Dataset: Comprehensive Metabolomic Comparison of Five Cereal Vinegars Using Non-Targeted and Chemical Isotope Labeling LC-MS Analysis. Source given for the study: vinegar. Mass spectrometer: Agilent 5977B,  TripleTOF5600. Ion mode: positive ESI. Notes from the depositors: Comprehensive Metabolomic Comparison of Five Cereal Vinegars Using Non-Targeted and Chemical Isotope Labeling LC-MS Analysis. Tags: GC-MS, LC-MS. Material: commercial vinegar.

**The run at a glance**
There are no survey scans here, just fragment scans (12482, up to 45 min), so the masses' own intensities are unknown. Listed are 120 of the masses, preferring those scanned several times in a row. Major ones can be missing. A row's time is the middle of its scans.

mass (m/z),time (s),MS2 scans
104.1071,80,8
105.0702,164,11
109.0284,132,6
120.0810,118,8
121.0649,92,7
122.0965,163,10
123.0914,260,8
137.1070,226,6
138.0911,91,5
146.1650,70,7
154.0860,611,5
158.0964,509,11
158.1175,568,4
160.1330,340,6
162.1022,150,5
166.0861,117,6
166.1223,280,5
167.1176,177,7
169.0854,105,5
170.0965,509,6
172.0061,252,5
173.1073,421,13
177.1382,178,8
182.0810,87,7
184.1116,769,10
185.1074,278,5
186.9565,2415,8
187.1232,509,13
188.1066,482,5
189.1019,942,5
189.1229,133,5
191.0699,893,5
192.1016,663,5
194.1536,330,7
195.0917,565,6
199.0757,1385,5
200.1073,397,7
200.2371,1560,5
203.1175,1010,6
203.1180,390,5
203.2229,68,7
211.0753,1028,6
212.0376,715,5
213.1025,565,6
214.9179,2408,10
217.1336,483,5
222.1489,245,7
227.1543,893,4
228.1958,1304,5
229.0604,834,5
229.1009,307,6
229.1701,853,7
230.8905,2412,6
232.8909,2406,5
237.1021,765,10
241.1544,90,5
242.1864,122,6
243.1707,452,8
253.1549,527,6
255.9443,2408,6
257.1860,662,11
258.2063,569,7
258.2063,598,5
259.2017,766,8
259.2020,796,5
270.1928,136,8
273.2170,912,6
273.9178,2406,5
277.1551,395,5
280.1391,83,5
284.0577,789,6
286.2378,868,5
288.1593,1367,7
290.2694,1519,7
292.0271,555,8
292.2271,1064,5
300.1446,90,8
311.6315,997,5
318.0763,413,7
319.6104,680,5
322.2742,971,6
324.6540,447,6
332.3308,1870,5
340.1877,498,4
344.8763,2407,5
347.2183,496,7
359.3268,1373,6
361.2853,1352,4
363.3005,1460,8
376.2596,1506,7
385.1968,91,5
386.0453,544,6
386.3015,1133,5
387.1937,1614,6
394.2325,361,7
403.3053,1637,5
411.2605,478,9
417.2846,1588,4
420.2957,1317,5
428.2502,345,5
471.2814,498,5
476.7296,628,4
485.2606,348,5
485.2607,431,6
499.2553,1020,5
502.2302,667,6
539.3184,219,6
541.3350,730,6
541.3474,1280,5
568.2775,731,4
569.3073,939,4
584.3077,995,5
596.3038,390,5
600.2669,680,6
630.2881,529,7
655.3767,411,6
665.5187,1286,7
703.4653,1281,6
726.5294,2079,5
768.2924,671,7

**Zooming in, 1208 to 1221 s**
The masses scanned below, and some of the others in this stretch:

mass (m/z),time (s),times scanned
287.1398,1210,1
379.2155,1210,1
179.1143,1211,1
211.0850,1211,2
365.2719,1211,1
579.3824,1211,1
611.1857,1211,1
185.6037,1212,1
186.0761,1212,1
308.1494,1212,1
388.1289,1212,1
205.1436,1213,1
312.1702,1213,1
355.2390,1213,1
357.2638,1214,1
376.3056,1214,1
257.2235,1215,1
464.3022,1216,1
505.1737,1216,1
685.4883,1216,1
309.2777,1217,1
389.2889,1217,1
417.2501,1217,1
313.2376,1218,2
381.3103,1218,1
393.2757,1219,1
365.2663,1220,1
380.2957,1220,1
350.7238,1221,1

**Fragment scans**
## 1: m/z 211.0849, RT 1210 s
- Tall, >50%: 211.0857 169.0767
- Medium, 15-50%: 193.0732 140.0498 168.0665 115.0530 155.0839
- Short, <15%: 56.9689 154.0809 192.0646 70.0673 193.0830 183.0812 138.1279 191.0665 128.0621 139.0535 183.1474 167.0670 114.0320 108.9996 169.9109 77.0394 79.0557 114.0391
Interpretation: Composition C13H11N2O+; not identified further. A better scan would help confirm this.

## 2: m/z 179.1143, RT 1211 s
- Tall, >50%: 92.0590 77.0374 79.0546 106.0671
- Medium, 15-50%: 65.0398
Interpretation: Unassigned.

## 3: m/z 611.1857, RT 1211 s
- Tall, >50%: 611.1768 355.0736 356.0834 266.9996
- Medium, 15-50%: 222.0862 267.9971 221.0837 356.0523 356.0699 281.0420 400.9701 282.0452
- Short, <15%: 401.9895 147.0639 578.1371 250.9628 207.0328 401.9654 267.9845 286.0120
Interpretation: Likely siloxane background ion.

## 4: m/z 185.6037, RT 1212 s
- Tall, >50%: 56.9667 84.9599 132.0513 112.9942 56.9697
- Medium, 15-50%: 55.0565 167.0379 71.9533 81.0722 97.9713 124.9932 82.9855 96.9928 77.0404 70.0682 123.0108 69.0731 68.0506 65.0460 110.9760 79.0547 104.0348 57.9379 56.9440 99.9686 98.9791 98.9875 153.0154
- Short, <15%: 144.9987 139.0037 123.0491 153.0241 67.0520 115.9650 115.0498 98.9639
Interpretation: No annotation.

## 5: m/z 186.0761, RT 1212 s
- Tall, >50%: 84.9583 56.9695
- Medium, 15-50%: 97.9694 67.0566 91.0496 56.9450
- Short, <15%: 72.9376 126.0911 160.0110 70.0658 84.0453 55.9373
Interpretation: Low-mass fragments fit 84.0453 C4H6NO+, 70.0658 C4H8N+.

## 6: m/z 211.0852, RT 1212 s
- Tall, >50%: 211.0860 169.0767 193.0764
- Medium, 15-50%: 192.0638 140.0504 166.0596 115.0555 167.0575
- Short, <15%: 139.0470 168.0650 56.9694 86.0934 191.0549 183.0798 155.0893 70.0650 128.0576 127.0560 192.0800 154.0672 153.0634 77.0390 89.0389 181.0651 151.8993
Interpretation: Neutral losses: H2O to 193.0764. [M+H]+ of C13H10N2O; a weak lead is 1-acetyl beta carboline, CC(=O)c1nccc2c1[nH]c1ccccc12 or something close to it. A better scan would help confirm this.
Candidates for C13H10N2O [M+H]+, with the chance of each: 1-acetyl beta carboline, CC(=O)c1nccc2c1[nH]c1ccccc12 0.43 | 1-(1H-perimidin-2-yl)ethanone, CC(=O)C1=Nc2cccc3cccc(c23)N1 0.05 | 1-(9H-pyrido[3,4-b]indol-4-yl)ethanone, CC(=O)c1cncc2[nH]c3ccccc3c12 0.03 | not listed 0.49

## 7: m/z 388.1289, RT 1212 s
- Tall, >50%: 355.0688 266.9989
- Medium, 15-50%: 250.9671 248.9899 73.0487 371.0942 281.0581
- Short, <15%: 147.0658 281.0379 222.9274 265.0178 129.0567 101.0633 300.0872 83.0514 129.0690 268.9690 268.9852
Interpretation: Likely siloxane background ion.

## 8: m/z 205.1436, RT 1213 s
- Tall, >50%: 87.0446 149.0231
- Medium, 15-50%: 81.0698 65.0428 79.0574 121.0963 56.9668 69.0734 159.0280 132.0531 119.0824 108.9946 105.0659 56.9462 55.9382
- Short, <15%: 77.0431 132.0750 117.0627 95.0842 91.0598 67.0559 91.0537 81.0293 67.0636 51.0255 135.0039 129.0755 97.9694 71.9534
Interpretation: Assigned ions: 91.0537 C7H7+, 87.0446 C4H7O2+, 81.0698 C6H9+. Best ion formula, uncertain: C10H21O4+. Some main peaks are unassigned, so the spectrum may be mixed.

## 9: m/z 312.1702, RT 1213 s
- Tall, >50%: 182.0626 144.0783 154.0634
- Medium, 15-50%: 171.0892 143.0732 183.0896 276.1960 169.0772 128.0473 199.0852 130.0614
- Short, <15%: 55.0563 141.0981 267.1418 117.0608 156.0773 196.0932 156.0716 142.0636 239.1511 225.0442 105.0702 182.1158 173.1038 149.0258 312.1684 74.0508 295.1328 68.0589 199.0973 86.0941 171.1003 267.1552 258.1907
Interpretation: Composition C18H22N3O2+; not identified further. A better scan would help confirm this. Some main peaks are unassigned, so the spectrum may be mixed.

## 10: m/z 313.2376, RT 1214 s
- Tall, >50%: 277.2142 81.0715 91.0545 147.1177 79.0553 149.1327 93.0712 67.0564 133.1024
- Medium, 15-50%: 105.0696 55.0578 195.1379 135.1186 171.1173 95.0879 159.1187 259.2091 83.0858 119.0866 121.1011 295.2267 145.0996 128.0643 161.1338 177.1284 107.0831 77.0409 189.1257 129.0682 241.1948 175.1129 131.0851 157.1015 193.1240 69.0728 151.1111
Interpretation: Neutral losses: H2O to 295.2267. Ion C18H33O4+, likely [M+H]+ of C18H32O4; structure open.

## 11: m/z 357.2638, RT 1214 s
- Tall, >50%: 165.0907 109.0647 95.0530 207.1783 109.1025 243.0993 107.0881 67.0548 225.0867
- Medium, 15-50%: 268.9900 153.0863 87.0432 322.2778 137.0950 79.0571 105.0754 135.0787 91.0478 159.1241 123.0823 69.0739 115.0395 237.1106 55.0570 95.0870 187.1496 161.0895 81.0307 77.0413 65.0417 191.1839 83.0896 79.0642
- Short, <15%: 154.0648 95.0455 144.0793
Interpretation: Assigned product ions: 165.0907 C10H13O2+, 115.0395 C5H7O3+, 109.1025 C8H13+, 109.0647 C7H9O+, 87.0432 C4H7O2+, 67.0548 C5H7+. Best ion formula, uncertain: C20H37O5+. Some main peaks are unassigned, so the spectrum may be mixed.

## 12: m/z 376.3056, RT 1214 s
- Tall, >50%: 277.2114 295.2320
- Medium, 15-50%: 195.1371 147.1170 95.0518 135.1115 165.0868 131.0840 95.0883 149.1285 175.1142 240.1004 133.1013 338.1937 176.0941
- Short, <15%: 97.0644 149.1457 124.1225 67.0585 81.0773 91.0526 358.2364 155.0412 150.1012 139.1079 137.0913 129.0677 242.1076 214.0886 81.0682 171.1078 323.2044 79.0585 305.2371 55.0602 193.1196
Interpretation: Peaks explained: 147.1170 C11H15+, 133.1013 C10H13+. Best ion formula, uncertain: C20H42NO5+. Some main peaks are unassigned, so the spectrum may be mixed.

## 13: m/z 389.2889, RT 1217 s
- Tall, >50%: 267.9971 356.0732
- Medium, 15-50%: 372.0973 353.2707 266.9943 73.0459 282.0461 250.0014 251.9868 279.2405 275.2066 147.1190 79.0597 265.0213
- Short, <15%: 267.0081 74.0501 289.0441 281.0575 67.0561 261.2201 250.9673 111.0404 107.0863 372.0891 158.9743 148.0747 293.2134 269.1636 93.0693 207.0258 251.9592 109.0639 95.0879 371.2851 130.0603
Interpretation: Neutral losses: 2 H2O to 353.2707. Low-mass fragments fit 107.0863 C8H11+.

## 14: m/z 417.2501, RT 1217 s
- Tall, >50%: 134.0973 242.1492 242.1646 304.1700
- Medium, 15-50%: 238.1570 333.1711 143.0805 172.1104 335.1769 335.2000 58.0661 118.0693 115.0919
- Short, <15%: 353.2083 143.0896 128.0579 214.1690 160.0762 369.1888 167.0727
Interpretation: Low-mass fragments fit 134.0973 C9H12N+, 58.0661 C3H8N+.

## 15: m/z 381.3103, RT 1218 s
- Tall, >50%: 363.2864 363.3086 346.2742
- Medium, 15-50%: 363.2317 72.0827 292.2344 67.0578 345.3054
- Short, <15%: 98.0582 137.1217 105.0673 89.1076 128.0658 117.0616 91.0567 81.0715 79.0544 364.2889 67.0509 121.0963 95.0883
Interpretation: Neutral losses: H2O + NH3 to 346.2742. Low-mass fragments fit 89.1076 C4H13N2+, 79.0544 C6H7+.

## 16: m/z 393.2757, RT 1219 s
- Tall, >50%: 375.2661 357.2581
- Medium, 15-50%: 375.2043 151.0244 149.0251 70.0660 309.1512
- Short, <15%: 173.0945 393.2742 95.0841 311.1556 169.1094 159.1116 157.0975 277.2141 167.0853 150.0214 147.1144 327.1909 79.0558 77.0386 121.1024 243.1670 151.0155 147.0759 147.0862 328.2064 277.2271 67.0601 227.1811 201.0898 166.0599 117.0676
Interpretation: Neutral losses: H2O to 375.2661. Low-mass fragments fit 147.0759 C5H11N2O3+, 121.1024 C9H13+, 77.0386 C6H5+, 70.0660 C4H8N+.

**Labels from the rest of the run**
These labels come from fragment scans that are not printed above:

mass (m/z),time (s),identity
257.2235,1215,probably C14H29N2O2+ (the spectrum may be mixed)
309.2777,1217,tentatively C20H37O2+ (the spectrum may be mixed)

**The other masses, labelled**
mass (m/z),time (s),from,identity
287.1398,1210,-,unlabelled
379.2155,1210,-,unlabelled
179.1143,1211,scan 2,unlabelled
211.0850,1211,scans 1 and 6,"tentatively 1-acetyl beta carboline or an isomer, C13H10N2O [M+H]+"
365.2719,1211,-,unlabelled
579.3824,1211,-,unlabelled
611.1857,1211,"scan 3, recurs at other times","probably a siloxane background ion (perhaps background, or a peak's tail)"
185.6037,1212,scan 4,unlabelled
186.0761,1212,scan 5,unlabelled
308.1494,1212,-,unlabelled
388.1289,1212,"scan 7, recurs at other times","probably a siloxane background ion (perhaps background, or a peak's tail)"
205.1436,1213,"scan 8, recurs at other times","tentatively C10H21O4+ (the spectrum may be mixed) (perhaps background, or a peak's tail)"
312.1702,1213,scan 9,probably C18H22N3O2+ (the spectrum may be mixed)
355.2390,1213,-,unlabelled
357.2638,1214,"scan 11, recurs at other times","tentatively C20H37O5+ (the spectrum may be mixed) (perhaps background, or a peak's tail)"
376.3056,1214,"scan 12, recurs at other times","tentatively C20H42NO5+ (the spectrum may be mixed) (perhaps background, or a peak's tail)"
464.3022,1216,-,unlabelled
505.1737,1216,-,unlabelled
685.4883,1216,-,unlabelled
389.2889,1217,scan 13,unlabelled
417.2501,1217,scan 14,unlabelled
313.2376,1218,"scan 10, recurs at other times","probably C18H32O4 [M+H]+ (perhaps background, or a peak's tail)"
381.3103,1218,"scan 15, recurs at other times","unlabelled (perhaps background, or a peak's tail)"
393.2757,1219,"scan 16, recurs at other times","unlabelled (perhaps background, or a peak's tail)"
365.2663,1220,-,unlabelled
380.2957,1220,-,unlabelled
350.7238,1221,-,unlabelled